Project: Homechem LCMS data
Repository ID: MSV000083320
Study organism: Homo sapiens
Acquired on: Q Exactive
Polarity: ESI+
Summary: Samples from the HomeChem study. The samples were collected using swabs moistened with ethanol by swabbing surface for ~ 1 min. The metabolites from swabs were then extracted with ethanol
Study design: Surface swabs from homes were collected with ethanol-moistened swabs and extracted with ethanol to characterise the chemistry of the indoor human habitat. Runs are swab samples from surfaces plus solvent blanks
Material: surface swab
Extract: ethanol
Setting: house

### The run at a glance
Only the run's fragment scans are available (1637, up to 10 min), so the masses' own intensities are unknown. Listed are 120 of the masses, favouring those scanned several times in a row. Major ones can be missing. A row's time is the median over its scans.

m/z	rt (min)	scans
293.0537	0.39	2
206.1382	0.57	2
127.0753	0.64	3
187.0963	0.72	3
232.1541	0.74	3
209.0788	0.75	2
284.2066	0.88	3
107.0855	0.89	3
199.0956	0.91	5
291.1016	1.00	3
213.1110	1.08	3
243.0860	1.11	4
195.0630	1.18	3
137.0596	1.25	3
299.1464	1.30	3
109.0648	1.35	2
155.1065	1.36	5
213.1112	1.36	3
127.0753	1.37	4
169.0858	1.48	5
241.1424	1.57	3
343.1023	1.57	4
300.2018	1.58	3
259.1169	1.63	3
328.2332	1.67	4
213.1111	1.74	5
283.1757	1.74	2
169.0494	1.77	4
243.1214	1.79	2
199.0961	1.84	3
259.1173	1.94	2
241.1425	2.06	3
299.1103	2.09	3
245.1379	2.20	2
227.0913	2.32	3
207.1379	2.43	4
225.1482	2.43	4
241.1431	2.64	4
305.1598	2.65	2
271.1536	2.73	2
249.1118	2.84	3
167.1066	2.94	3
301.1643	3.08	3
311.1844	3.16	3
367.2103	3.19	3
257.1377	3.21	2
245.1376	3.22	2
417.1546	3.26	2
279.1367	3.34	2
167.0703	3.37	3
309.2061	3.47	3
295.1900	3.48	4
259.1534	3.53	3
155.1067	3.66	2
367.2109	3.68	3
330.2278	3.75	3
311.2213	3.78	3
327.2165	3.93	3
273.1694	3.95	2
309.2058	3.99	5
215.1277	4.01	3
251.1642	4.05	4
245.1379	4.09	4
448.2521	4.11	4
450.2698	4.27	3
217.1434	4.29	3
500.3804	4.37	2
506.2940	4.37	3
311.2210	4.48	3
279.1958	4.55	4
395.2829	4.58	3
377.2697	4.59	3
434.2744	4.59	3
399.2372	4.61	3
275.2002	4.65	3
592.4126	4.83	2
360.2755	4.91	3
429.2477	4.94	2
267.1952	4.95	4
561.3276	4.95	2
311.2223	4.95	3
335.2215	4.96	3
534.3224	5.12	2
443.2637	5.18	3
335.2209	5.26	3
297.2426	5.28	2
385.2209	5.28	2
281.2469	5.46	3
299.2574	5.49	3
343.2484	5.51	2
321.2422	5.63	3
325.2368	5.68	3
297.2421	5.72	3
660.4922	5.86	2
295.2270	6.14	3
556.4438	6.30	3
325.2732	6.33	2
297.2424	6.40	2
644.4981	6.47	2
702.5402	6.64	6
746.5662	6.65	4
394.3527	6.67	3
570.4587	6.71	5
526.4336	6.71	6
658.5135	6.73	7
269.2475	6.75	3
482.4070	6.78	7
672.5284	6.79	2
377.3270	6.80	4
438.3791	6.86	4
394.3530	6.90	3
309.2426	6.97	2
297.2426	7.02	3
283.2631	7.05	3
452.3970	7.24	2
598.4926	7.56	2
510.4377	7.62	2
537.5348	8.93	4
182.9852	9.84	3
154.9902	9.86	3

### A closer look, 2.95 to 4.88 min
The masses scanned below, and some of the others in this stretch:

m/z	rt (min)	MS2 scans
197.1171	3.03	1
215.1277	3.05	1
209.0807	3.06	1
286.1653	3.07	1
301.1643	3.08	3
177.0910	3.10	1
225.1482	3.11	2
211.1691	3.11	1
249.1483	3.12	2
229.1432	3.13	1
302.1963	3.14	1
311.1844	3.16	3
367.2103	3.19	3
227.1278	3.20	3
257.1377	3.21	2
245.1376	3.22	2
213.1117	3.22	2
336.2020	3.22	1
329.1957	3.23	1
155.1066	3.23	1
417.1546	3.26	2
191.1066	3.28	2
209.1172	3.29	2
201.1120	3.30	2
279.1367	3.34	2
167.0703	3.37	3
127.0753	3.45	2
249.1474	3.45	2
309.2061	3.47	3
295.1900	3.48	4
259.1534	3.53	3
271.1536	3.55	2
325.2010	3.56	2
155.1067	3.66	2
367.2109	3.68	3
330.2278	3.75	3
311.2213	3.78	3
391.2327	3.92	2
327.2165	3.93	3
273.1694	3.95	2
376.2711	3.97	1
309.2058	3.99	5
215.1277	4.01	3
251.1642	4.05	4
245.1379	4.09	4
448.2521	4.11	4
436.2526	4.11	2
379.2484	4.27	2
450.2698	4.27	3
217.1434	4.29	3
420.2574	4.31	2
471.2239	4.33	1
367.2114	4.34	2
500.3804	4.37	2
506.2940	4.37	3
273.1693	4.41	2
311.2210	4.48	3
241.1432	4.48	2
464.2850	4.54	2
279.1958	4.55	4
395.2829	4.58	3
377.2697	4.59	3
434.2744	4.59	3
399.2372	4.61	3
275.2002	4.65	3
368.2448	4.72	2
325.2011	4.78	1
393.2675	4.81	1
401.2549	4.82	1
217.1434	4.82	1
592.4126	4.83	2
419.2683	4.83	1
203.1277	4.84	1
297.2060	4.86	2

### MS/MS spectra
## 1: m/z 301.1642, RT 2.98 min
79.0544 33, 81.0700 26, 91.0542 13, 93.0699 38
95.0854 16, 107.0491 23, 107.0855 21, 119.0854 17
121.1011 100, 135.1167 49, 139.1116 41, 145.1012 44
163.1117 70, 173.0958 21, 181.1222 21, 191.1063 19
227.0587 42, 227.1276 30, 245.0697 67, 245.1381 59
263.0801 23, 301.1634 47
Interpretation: Ion formula C15H25O6+; adduct and structure open. This ion alone may not settle the call. Estimated probability 0.94.
Peak formulas, by exact mass:
  m/z 79.0544 C6H7+
  m/z 81.0700 C6H9+
  m/z 91.0542 C7H7+
  m/z 93.0699 C7H9+
  m/z 95.0854 C7H11+
  m/z 107.0491 C7H7O+
  m/z 107.0855 C8H11+
  m/z 119.0854 C9H11+
  m/z 135.1167 C10H15+
  m/z 139.1116 C9H15O+
  m/z 145.1012 C11H13+
  m/z 163.1117 C11H15O+
  m/z 173.0958 C12H13O+
  m/z 181.1222 C11H17O2+
  m/z 191.1063 C12H15O2+
  m/z 227.1276 C12H19O4+ loss of C3H6O2
  m/z 245.1381 C12H21O5+ loss of C3H4O
  m/z 301.1634 precursor

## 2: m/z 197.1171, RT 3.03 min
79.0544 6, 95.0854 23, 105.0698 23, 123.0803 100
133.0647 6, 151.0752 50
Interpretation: Ion formula C11H17O3+; adduct and structure open. Estimated probability 1.00.
Peak formulas, by exact mass:
  m/z 79.0544 C6H7+
  m/z 95.0854 C7H11+
  m/z 105.0698 C8H9+ loss of C3H8O3
  m/z 133.0647 C9H9O+
  m/z 151.0752 C9H11O2+ loss of C2H6O

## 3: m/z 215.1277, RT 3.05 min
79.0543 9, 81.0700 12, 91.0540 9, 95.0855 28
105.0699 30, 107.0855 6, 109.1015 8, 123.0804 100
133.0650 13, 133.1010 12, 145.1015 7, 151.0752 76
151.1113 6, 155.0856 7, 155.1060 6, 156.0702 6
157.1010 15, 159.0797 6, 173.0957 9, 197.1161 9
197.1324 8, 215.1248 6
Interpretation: Ion formula C11H19O4+; adduct and structure open. Estimated probability 1.00.
Peak formulas, by exact mass:
  m/z 79.0543 C6H7+
  m/z 81.0700 C6H9+
  m/z 91.0540 C7H7+
  m/z 95.0855 C7H11+
  m/z 105.0699 C8H9+
  m/z 107.0855 C8H11+
  m/z 109.1015 C8H13+
  m/z 133.0650 C9H9O+
  m/z 133.1010 C10H13+
  m/z 151.0752 C9H11O2+
  m/z 151.1113 C10H15O+ loss of CH2O2 + H2O
  m/z 155.1060 C9H15O2+ loss of C2H4O2
  m/z 197.1161 C11H17O3+ loss of H2O

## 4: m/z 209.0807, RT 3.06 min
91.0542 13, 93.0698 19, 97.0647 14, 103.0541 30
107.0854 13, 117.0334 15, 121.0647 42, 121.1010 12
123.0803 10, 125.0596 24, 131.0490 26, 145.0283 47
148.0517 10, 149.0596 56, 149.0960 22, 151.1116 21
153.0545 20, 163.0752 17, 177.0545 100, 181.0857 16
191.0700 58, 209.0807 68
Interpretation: Ion formula C11H13O4+; adduct and structure open. Estimated probability 1.00.
Peak formulas, by exact mass:
  m/z 91.0542 C7H7+
  m/z 93.0698 C7H9+
  m/z 97.0647 C6H9O+
  m/z 103.0541 C8H7+
  m/z 107.0854 C8H11+
  m/z 117.0334 C8H5O+ loss of C3H8O3
  m/z 121.0647 C8H9O+ loss of C3H4O3
  m/z 125.0596 C7H9O2+ loss of C4H4O2
  m/z 131.0490 C9H7O+ loss of C2H6O3
  m/z 145.0283 C9H5O2+
  m/z 148.0517 C9H8O2+•
  m/z 149.0596 C9H9O2+ loss of C2H4O2
  m/z 153.0545 C8H9O3+ loss of C3H4O
  m/z 163.0752 C10H11O2+ loss of CH2O2
  m/z 177.0545 C10H9O3+ loss of CH4O
  m/z 181.0857 C10H13O3+ loss of CO
  m/z 191.0700 C11H11O3+ loss of H2O
  m/z 209.0807 precursor

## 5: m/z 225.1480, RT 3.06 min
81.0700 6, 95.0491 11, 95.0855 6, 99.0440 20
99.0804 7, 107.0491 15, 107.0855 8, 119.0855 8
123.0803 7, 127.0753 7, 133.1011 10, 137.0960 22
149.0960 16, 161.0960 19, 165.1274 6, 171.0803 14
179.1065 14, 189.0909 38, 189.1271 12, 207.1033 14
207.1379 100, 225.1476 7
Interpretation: C13H21O3+; most likely C13H20O3 as [M+H]+. No structure assigned. Estimated probability 0.93.
Peak formulas, by exact mass:
  m/z 81.0700 C6H9+
  m/z 95.0491 C6H7O+
  m/z 95.0855 C7H11+
  m/z 99.0440 C5H7O2+
  m/z 99.0804 C6H11O+
  m/z 107.0491 C7H7O+
  m/z 107.0855 C8H11+
  m/z 119.0855 C9H11+
  m/z 127.0753 C7H11O2+ loss of C6H10O
  m/z 133.1011 C10H13+ loss of C3H8O3
  m/z 137.0960 C9H13O+ loss of C4H8O2
  m/z 149.0960 C10H13O+ loss of C3H8O2
  m/z 161.0960 C11H13O+
  m/z 165.1274 C11H17O+ loss of C2H4O2
  m/z 179.1065 C11H15O2+ loss of C2H6O
  m/z 189.1271 C13H17O+ loss of 2 H2O
  m/z 207.1379 C13H19O2+ loss of H2O
  m/z 225.1476 precursor

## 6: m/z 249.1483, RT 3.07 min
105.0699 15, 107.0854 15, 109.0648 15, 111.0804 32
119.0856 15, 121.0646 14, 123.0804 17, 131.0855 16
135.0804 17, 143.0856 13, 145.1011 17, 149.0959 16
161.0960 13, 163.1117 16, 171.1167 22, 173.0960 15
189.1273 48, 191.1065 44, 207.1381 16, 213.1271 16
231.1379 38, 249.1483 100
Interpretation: Ion formula C15H21O3+; adduct and structure open. Estimated probability 1.00.
Peak formulas, by exact mass:
  m/z 105.0699 C8H9+
  m/z 107.0854 C8H11+
  m/z 109.0648 C7H9O+
  m/z 111.0804 C7H11O+
  m/z 119.0856 C9H11+
  m/z 121.0646 C8H9O+
  m/z 131.0855 C10H11+
  m/z 143.0856 C11H11+
  m/z 145.1011 C11H13+
  m/z 149.0959 C10H13O+
  m/z 161.0960 C11H13O+ loss of C4H8O2
  m/z 163.1117 C11H15O+ loss of C4H6O2
  m/z 171.1167 C13H15+ loss of C2H6O3
  m/z 173.0960 C12H13O+ loss of C3H8O2
  m/z 189.1273 C13H17O+ loss of C2H4O2
  m/z 191.1065 C12H15O2+ loss of C3H6O
  m/z 207.1381 C13H19O2+ loss of C2H2O
  m/z 213.1271 C15H17O+ loss of 2 H2O
  m/z 231.1379 C15H19O2+ loss of H2O
  m/z 249.1483 precursor

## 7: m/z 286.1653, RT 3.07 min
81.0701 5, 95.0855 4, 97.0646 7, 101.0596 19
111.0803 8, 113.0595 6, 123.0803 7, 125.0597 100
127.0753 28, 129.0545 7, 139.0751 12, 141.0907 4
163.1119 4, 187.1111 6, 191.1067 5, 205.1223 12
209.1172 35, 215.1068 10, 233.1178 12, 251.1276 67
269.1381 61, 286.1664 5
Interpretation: C14H24NO5+; most likely C14H20O5 as [M+NH4]+. No structure assigned. Estimated probability 0.99.
Chance of each structure for C14H20O5 [M+NH4]+:
  CC1(C2CCC(C3(C)CCC(=O)O3)O2)CCC(=O)O1: 0.47
  none of these: 0.53
Peak formulas, by exact mass:
  m/z 81.0701 C6H9+
  m/z 95.0855 C7H11+
  m/z 97.0646 C6H9O+
  m/z 101.0596 C5H9O2+
  m/z 111.0803 C7H11O+
  m/z 113.0595 C6H9O2+
  m/z 125.0597 C7H9O2+
  m/z 127.0753 C7H11O2+
  m/z 129.0545 C6H9O3+
  m/z 139.0751 C8H11O2+
  m/z 141.0907 C8H13O2+
  m/z 163.1119 C11H15O+
  m/z 187.1111 C13H15O+
  m/z 191.1067 C12H15O2+
  m/z 205.1223 C13H17O2+
  m/z 209.1172 C12H17O3+ loss of C2H7NO2
  m/z 215.1068 C14H15O2+
  m/z 233.1178 C14H17O3+ loss of 2 H2O + NH3
  m/z 251.1276 C14H19O4+ loss of H2O + NH3
  m/z 269.1381 C14H21O5+ loss of NH3
  m/z 286.1664 precursor

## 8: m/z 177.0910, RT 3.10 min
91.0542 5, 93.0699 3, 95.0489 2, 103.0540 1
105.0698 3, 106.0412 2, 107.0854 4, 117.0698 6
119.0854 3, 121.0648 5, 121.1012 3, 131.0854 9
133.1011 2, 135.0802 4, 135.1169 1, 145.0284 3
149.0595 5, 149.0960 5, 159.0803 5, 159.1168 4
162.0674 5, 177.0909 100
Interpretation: Ion formula C11H13O2+; adduct and structure open. Estimated probability 1.00.
Peak formulas, by exact mass:
  m/z 91.0542 C7H7+ loss of C4H6O2
  m/z 93.0699 C7H9+ loss of C4H4O2
  m/z 95.0489 C6H7O+ loss of C5H6O
  m/z 103.0540 C8H7+ loss of C3H6O2
  m/z 105.0698 C8H9+ loss of C3H4O2
  m/z 106.0412 C7H6O+•
  m/z 107.0854 C8H11+ loss of C3H2O2
  m/z 117.0698 C9H9+ loss of C2H4O2
  m/z 119.0854 C9H11+ loss of C2H2O2
  m/z 121.0648 C8H9O+ loss of C3H4O
  m/z 131.0854 C10H11+ loss of CH2O2
  m/z 133.1011 C10H13+ loss of CO2
  m/z 149.0595 C9H9O2+ loss of C2H4
  m/z 149.0960 C10H13O+ loss of CO
  m/z 159.0803 C11H11O+ loss of H2O
  m/z 162.0674 C10H10O2+•
  m/z 177.0909 precursor

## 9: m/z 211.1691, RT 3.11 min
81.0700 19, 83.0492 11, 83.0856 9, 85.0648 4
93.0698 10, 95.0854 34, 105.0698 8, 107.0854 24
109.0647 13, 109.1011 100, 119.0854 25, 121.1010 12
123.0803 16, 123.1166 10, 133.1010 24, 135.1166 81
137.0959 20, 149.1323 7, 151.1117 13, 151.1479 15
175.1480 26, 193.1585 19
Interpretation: Ion formula C13H23O2+; adduct and structure open. Estimated probability 1.00.
Peak formulas, by exact mass:
  m/z 81.0700 C6H9+
  m/z 83.0492 C5H7O+
  m/z 83.0856 C6H11+
  m/z 85.0648 C5H9O+
  m/z 93.0698 C7H9+
  m/z 95.0854 C7H11+
  m/z 105.0698 C8H9+
  m/z 107.0854 C8H11+
  m/z 109.0647 C7H9O+
  m/z 109.1011 C8H13+
  m/z 123.1166 C9H15+ loss of C4H8O2
  m/z 133.1010 C10H13+
  m/z 135.1166 C10H15+ loss of C3H8O2
  m/z 137.0959 C9H13O+ loss of C4H10O
  m/z 149.1323 C11H17+ loss of C2H6O2
  m/z 151.1117 C10H15O+ loss of C3H8O
  m/z 151.1479 C11H19+ loss of C2H4O2
  m/z 175.1480 C13H19+ loss of 2 H2O
  m/z 193.1585 C13H21O+ loss of H2O

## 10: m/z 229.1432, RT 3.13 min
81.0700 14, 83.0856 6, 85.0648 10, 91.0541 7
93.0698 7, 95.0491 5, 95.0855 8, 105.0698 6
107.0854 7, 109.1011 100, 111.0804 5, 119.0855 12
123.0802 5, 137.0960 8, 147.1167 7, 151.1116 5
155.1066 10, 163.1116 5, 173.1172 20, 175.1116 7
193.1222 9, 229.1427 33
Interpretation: C12H21O4+; most likely C12H20O4 as [M+H]+. No structure assigned. Estimated probability 0.90.
Peak formulas, by exact mass:
  m/z 81.0700 C6H9+
  m/z 83.0856 C6H11+
  m/z 85.0648 C5H9O+
  m/z 91.0541 C7H7+
  m/z 93.0698 C7H9+
  m/z 95.0491 C6H7O+
  m/z 95.0855 C7H11+
  m/z 105.0698 C8H9+
  m/z 107.0854 C8H11+
  m/z 109.1011 C8H13+
  m/z 111.0804 C7H11O+
  m/z 119.0855 C9H11+
  m/z 137.0960 C9H13O+ loss of C3H8O3
  m/z 147.1167 C11H15+
  m/z 151.1116 C10H15O+ loss of C2H6O3
  m/z 155.1066 C9H15O2+ loss of C3H6O2
  m/z 163.1116 C11H15O+
  m/z 173.1172 C9H17O3+ loss of C3H4O
  m/z 175.1116 C12H15O+ loss of 3 H2O
  m/z 193.1222 C12H17O2+ loss of 2 H2O
  m/z 229.1427 precursor

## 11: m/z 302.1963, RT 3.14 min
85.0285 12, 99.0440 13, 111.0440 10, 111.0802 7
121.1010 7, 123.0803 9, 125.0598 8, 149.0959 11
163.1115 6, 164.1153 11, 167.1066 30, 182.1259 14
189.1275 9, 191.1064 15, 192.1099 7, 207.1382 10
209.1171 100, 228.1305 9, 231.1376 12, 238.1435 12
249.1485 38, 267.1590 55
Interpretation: C15H28NO5+; most likely C15H24O5 as [M+NH4]+. No structure assigned. Estimated probability 0.96.
Peak formulas, by exact mass:
  m/z 85.0285 C4H5O2+
  m/z 99.0440 C5H7O2+
  m/z 111.0440 C6H7O2+
  m/z 111.0802 C7H11O+
  m/z 125.0598 C7H9O2+
  m/z 149.0959 C10H13O+
  m/z 163.1115 C11H15O+
  m/z 167.1066 C10H15O2+
  m/z 189.1275 C13H17O+
  m/z 191.1064 C12H15O2+
  m/z 207.1382 C13H19O2+
  m/z 209.1171 C12H17O3+
  m/z 231.1376 C15H19O2+
  m/z 238.1435 C13H20NO3+
  m/z 249.1485 C15H21O3+ loss of 2 H2O + NH3
  m/z 267.1590 C15H23O4+ loss of H2O + NH3

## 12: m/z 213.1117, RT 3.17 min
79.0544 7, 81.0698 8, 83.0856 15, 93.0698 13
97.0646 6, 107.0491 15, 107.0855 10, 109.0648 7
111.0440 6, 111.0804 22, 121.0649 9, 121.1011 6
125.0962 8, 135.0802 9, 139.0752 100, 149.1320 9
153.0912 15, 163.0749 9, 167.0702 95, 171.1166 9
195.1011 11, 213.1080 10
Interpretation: Ion formula C11H17O4+; adduct and structure open. Estimated probability 0.99.
Peak formulas, by exact mass:
  m/z 79.0544 C6H7+
  m/z 81.0698 C6H9+
  m/z 83.0856 C6H11+
  m/z 93.0698 C7H9+
  m/z 97.0646 C6H9O+
  m/z 107.0491 C7H7O+
  m/z 107.0855 C8H11+
  m/z 109.0648 C7H9O+
  m/z 111.0440 C6H7O2+
  m/z 111.0804 C7H11O+
  m/z 121.0649 C8H9O+ loss of C3H8O3
  m/z 139.0752 C8H11O2+ loss of C3H6O2
  m/z 153.0912 C9H13O2+ loss of C2H4O2
  m/z 163.0749 C10H11O2+
  m/z 167.0702 C9H11O3+ loss of C2H6O
  m/z 195.1011 C11H15O3+ loss of H2O

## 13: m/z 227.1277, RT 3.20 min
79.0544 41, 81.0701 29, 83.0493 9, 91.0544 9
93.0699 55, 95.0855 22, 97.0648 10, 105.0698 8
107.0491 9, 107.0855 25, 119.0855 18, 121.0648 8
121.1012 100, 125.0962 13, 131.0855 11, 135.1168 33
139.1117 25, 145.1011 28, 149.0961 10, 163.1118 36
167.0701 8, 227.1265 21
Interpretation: Ion formula C12H19O4+; adduct and structure open. Estimated probability 1.00.
Peak formulas, by exact mass:
  m/z 79.0544 C6H7+
  m/z 81.0701 C6H9+
  m/z 83.0493 C5H7O+
  m/z 91.0544 C7H7+
  m/z 93.0699 C7H9+
  m/z 95.0855 C7H11+
  m/z 97.0648 C6H9O+
  m/z 105.0698 C8H9+
  m/z 107.0491 C7H7O+
  m/z 107.0855 C8H11+
  m/z 119.0855 C9H11+
  m/z 121.0648 C8H9O+
  m/z 131.0855 C10H11+
  m/z 135.1168 C10H15+ loss of C2H4O4
  m/z 139.1117 C9H15O+ loss of C3H4O3
  m/z 145.1011 C11H13+
  m/z 149.0961 C10H13O+ loss of C2H6O3
  m/z 163.1118 C11H15O+ loss of CH2O2 + H2O
  m/z 167.0701 C9H11O3+ loss of C3H8O
  m/z 227.1265 precursor

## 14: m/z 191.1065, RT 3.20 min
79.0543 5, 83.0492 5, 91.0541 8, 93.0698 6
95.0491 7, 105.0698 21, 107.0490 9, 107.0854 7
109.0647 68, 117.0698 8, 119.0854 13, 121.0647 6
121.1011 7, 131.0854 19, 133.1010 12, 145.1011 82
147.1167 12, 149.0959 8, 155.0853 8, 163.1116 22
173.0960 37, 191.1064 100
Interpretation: Ion formula C12H15O2+; adduct and structure open. Estimated probability 1.00.
Peak formulas, by exact mass:
  m/z 79.0543 C6H7+
  m/z 83.0492 C5H7O+
  m/z 91.0541 C7H7+
  m/z 93.0698 C7H9+ loss of C5H6O2
  m/z 95.0491 C6H7O+ loss of C6H8O
  m/z 105.0698 C8H9+ loss of C4H6O2
  m/z 107.0490 C7H7O+ loss of C5H8O
  m/z 107.0854 C8H11+ loss of C4H4O2
  m/z 109.0647 C7H9O+ loss of C5H6O
  m/z 117.0698 C9H9+ loss of C3H6O2
  m/z 119.0854 C9H11+ loss of C3H4O2
  m/z 121.0647 C8H9O+ loss of C4H6O
  m/z 131.0854 C10H11+ loss of C2H4O2
  m/z 133.1010 C10H13+ loss of C2H2O2
  m/z 145.1011 C11H13+ loss of CH2O2
  m/z 147.1167 C11H15+ loss of CO2
  m/z 149.0959 C10H13O+ loss of C2H2O
  m/z 155.0853 C12H11+ loss of 2 H2O
  m/z 163.1116 C11H15O+ loss of CO
  m/z 173.0960 C12H13O+ loss of H2O
  m/z 191.1064 precursor

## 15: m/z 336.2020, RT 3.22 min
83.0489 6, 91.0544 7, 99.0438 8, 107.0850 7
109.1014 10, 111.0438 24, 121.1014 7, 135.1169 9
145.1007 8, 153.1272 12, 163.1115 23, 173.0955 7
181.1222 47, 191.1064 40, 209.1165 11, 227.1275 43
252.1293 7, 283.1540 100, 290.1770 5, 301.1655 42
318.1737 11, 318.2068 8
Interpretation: C15H30NO7+; most likely C15H26O7 as [M+NH4]+. No structure assigned. Estimated probability 0.94.
Peak formulas, by exact mass:
  m/z 83.0489 C5H7O+
  m/z 91.0544 C7H7+
  m/z 99.0438 C5H7O2+
  m/z 107.0850 C8H11+
  m/z 109.1014 C8H13+
  m/z 111.0438 C6H7O2+
  m/z 135.1169 C10H15+
  m/z 145.1007 C11H13+
  m/z 153.1272 C10H17O+
  m/z 163.1115 C11H15O+
  m/z 173.0955 C12H13O+
  m/z 181.1222 C11H17O2+
  m/z 191.1064 C12H15O2+
  m/z 209.1165 C12H17O3+
  m/z 227.1275 C12H19O4+
  m/z 283.1540 C15H23O5+ loss of 2 H2O + NH3
  m/z 301.1655 C15H25O6+ loss of H2O + NH3

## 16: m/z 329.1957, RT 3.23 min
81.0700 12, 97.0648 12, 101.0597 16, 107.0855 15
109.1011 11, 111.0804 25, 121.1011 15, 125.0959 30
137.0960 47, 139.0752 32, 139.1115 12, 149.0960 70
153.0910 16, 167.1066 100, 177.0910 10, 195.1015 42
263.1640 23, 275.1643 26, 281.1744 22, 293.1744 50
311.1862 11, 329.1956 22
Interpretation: Ion formula C17H29O6+; adduct and structure open. Estimated probability 0.95.
Peak formulas, by exact mass:
  m/z 81.0700 C6H9+
  m/z 97.0648 C6H9O+
  m/z 101.0597 C5H9O2+
  m/z 107.0855 C8H11+
  m/z 109.1011 C8H13+
  m/z 111.0804 C7H11O+
  m/z 137.0960 C9H13O+
  m/z 139.0752 C8H11O2+
  m/z 139.1115 C9H15O+
  m/z 149.0960 C10H13O+
  m/z 153.0910 C9H13O2+
  m/z 167.1066 C10H15O2+
  m/z 177.0910 C11H13O2+
  m/z 195.1015 C11H15O3+
  m/z 263.1640 C16H23O3+
  m/z 275.1643 C17H23O3+ loss of 3 H2O
  m/z 281.1744 C16H25O4+ loss of CH4O2
  m/z 293.1744 C17H25O4+ loss of 2 H2O
  m/z 311.1862 C17H27O5+ loss of H2O
  m/z 329.1956 precursor

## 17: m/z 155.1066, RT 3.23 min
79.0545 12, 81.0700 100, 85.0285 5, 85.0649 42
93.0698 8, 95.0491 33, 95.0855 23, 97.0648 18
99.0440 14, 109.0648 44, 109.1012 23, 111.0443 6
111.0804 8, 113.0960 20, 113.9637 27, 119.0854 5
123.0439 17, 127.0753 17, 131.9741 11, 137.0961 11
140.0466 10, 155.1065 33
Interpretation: Ion formula C9H15O2+; adduct and structure open. Estimated probability 1.00.
Peak formulas, by exact mass:
  m/z 79.0545 C6H7+ loss of C3H8O2
  m/z 81.0700 C6H9+ loss of C3H6O2
  m/z 85.0285 C4H5O2+ loss of C5H10
  m/z 85.0649 C5H9O+ loss of C4H6O
  m/z 93.0698 C7H9+ loss of C2H6O2
  m/z 95.0491 C6H7O+ loss of C3H8O
  m/z 95.0855 C7H11+ loss of C2H4O2
  m/z 97.0648 C6H9O+ loss of C3H6O
  m/z 99.0440 C5H7O2+ loss of C4H8
  m/z 109.0648 C7H9O+ loss of C2H6O
  m/z 109.1012 C8H13+ loss of CH2O2
  m/z 111.0443 C6H7O2+ loss of C3H8
  m/z 111.0804 C7H11O+ loss of C2H4O
  m/z 113.0960 C7H13O+ loss of C2H2O
  m/z 119.0854 C9H11+ loss of 2 H2O
  m/z 127.0753 C7H11O2+ loss of C2H4
  m/z 137.0961 C9H13O+ loss of H2O
  m/z 155.1065 precursor

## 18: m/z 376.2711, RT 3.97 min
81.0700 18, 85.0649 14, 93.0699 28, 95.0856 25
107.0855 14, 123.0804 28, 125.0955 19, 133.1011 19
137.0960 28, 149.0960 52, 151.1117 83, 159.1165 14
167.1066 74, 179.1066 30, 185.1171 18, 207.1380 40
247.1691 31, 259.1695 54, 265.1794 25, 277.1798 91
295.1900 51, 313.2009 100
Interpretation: By mass alone: 159.1165 C12H15+, 151.1117 C10H15O+, 149.0960 C10H13O+, 137.0960 C9H13O+, 133.1011 C10H13+, 107.0855 C8H11+, 95.0856 C7H11+, 93.0699 C7H9+, 85.0649 C5H9O+, 81.0700 C6H9+.

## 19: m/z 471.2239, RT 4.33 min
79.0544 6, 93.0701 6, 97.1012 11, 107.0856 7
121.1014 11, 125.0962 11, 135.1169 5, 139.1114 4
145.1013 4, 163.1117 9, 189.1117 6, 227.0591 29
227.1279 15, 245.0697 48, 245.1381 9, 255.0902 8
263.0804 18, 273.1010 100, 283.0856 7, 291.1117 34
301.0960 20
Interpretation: By mass alone: 163.1117 C11H15O+, 107.0856 C8H11+, 97.1012 C7H13+, 93.0701 C7H9+, 79.0544 C6H7+.

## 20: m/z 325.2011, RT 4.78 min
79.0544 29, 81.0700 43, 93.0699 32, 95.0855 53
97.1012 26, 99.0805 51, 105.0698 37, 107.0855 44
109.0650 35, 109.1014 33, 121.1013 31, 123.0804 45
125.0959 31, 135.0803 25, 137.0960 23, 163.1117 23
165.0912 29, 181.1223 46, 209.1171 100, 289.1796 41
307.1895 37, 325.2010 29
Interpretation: A weak lead: FA 18:4;O3, C18H28O5, [M+H]+. Estimated probability 0.55.
Peak formulas, by exact mass:
  m/z 79.0544 C6H7+
  m/z 81.0700 C6H9+
  m/z 93.0699 C7H9+
  m/z 95.0855 C7H11+
  m/z 97.1012 C7H13+
  m/z 99.0805 C6H11O+
  m/z 105.0698 C8H9+
  m/z 107.0855 C8H11+
  m/z 109.0650 C7H9O+
  m/z 109.1014 C8H13+
  m/z 137.0960 C9H13O+
  m/z 163.1117 C11H15O+
  m/z 165.0912 C10H13O2+
  m/z 181.1223 C11H17O2+
  m/z 209.1171 C12H17O3+
  m/z 289.1796 C18H25O3+ loss of 2 H2O
  m/z 307.1895 C18H27O4+ loss of H2O
  m/z 325.2010 precursor

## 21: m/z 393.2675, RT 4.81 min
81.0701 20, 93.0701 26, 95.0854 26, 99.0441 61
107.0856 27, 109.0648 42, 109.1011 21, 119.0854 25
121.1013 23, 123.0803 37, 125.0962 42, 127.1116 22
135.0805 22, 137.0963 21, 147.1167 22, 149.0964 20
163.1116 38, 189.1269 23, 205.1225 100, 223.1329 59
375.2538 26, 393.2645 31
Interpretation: By mass alone: 163.1116 C11H15O+, 149.0964 C10H13O+, 147.1167 C11H15+, 137.0963 C9H13O+, 127.1116 C8H15O+, 119.0854 C9H11+, 109.1011 C8H13+, 109.0648 C7H9O+, 107.0856 C8H11+, 99.0441 C5H7O2+, 95.0854 C7H11+, 93.0701 C7H9+, 81.0701 C6H9+. Tentative formulas, best first: C20H41O5S+, score 0.21.

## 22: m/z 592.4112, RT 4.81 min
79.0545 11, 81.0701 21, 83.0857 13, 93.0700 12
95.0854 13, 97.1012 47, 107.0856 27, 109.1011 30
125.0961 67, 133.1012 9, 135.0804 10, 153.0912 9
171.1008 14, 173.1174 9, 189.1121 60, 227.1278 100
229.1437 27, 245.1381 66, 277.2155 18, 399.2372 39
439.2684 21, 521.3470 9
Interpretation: By mass alone: 173.1174 C9H17O3+, 133.1012 C10H13+, 109.1011 C8H13+, 107.0856 C8H11+, 97.1012 C7H13+, 95.0854 C7H11+, 93.0700 C7H9+, 83.0857 C6H11+, 81.0701 C6H9+, 79.0545 C6H7+. Tentative formulas, best first: C36H54N3O4+, score 0.10.

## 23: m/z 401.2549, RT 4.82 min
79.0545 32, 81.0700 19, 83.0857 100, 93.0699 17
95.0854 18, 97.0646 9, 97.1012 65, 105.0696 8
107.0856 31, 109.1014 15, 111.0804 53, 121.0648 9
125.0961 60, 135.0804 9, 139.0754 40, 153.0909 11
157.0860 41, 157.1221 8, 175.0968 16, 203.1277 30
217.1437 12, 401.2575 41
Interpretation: By mass alone: 157.0860 C8H13O3+, 121.0648 C8H9O+, 111.0804 C7H11O+, 109.1014 C8H13+, 107.0856 C8H11+, 105.0696 C8H9+, 97.1012 C7H13+, 95.0854 C7H11+, 93.0699 C7H9+, 83.0857 C6H11+, 81.0700 C6H9+, 79.0545 C6H7+. Tentative formulas, best first: C21H37O7+, score 0.34.

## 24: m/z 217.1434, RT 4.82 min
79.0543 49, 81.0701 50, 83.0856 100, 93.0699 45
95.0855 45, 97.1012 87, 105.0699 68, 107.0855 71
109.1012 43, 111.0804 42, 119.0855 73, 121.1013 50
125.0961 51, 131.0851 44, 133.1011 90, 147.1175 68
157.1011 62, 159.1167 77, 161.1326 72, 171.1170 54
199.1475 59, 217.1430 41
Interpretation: C11H21O4+; most likely C11H20O4 as [M+H]+. No structure assigned. Estimated probability 0.89.
Peak formulas, by exact mass:
  m/z 79.0543 C6H7+
  m/z 81.0701 C6H9+
  m/z 83.0856 C6H11+
  m/z 93.0699 C7H9+
  m/z 95.0855 C7H11+
  m/z 97.1012 C7H13+
  m/z 105.0699 C8H9+
  m/z 107.0855 C8H11+
  m/z 109.1012 C8H13+
  m/z 111.0804 C7H11O+
  m/z 119.0855 C9H11+
  m/z 131.0851 C10H11+
  m/z 133.1011 C10H13+
  m/z 217.1430 precursor

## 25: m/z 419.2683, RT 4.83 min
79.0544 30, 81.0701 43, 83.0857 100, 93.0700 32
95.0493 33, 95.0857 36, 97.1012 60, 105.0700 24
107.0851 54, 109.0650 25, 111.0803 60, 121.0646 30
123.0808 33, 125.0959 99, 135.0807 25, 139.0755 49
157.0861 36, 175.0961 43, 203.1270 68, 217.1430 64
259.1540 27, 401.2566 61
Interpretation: Mass differences fit H2O to 401.2566. By mass alone: 157.0861 C8H13O3+, 111.0803 C7H11O+, 109.0650 C7H9O+, 107.0851 C8H11+, 105.0700 C8H9+, 97.1012 C7H13+, 95.0857 C7H11+, 95.0493 C6H7O+, 93.0700 C7H9+, 83.0857 C6H11+, 81.0701 C6H9+, 79.0544 C6H7+. Tentative formulas, best first: C19H39N4O4S+, score 0.11.

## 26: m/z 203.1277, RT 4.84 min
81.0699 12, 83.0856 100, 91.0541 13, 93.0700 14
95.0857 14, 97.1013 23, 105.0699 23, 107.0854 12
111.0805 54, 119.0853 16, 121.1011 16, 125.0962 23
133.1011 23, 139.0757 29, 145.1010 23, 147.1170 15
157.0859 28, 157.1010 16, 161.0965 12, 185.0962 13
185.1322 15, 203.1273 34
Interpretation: C10H19O4+; most likely C10H18O4 as [M+H]+. No structure assigned. Estimated probability 0.87.
Chance of each structure for C10H18O4 [M+H]+:
  8-ethoxy-8-oxooctanoic acid, CCOC(=O)CCCCCCC(=O)O: 0.41
  Sebacic acid, O=C(O)CCCCCCCCC(=O)O: 0.05
  none of these: 0.54
Peak formulas, by exact mass:
  m/z 81.0699 C6H9+
  m/z 83.0856 C6H11+
  m/z 91.0541 C7H7+
  m/z 93.0700 C7H9+
  m/z 95.0857 C7H11+
  m/z 97.1013 C7H13+
  m/z 105.0699 C8H9+
  m/z 107.0854 C8H11+
  m/z 111.0805 C7H11O+ loss of C3H8O3
  m/z 119.0853 C9H11+
  m/z 139.0757 C8H11O2+
  m/z 157.0859 C8H13O3+ loss of C2H6O
  m/z 203.1273 precursor

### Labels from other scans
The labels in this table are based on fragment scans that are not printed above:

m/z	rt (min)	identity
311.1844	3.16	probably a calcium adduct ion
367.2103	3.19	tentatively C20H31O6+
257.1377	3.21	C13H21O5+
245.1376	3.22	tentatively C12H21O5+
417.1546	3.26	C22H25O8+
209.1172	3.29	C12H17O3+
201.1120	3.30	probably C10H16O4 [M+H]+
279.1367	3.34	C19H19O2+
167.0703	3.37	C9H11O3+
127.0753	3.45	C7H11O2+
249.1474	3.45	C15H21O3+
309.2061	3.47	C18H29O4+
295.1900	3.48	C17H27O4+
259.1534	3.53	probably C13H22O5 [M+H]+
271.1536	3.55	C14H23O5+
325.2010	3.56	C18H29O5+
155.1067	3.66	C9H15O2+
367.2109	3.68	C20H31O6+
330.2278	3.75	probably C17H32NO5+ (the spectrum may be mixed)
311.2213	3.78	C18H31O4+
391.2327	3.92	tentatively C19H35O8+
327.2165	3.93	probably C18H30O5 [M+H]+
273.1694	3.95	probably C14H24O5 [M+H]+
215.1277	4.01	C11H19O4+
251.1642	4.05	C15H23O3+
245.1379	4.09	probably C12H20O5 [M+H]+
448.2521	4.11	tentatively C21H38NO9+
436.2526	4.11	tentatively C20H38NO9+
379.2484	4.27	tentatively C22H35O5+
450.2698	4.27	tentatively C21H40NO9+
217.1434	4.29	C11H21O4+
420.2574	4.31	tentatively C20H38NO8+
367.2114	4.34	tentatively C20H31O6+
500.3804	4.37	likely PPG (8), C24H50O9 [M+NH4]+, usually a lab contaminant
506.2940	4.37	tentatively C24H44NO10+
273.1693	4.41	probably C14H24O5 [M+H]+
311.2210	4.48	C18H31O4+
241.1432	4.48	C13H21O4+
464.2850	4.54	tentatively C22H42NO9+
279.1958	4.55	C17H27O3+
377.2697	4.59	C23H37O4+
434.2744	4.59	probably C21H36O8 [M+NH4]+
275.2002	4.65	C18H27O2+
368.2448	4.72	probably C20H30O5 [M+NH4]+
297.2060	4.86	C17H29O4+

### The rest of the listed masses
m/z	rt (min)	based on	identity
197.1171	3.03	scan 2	C11H17O3+
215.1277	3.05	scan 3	C11H19O4+
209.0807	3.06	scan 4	C11H13O4+
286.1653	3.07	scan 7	probably C14H20O5 [M+NH4]+
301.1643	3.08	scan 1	probably C15H25O6+
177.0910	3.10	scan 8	C11H13O2+
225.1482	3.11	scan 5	probably C13H20O3 [M+H]+
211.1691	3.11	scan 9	C13H23O2+
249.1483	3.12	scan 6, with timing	probably [M+H-2H2O]+ of the molecule that gives 302.1963 (C15H24O5)
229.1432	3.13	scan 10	probably C12H20O4 [M+H]+
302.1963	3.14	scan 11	probably C15H24O5 [M+NH4]+
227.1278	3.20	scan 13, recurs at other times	C12H19O4+ (perhaps background, or a peak's tail)
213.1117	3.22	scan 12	C11H17O4+
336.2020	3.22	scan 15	probably C15H26O7 [M+NH4]+
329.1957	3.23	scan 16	C17H29O6+
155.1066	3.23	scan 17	C9H15O2+
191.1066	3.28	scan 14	C12H15O2+
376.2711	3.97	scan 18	no label
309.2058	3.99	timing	probably [M+H-H2O]+ of the molecule that gives 327.2165 (C18H30O5)
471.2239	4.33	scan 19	no label
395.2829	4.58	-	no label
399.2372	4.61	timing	probably [M+H-H2O]+ of the molecule that gives 434.2744 (C21H36O8)
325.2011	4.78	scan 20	tentatively FA 18:4;O3, C18H28O5 [M+H]+
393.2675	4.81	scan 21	no label
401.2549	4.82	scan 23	no label
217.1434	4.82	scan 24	probably C11H20O4 [M+H]+
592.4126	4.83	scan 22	no label
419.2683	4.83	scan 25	no label
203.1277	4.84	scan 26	probably C10H18O4 [M+H]+

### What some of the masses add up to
- At 3.14 min, 2 masses probably come from one molecule, C15H24O5: 302.1963 [M+NH4]+ and 249.1483 [M+H-2H2O]+.
- At 3.93 min, 2 masses probably come from one molecule, C18H30O5: 327.2165 [M+H]+ and 309.2058 [M+H-H2O]+.
- At 4.59 min, 2 masses probably come from one molecule, C21H36O8: 434.2744 [M+NH4]+ and 399.2372 [M+H-H2O]+.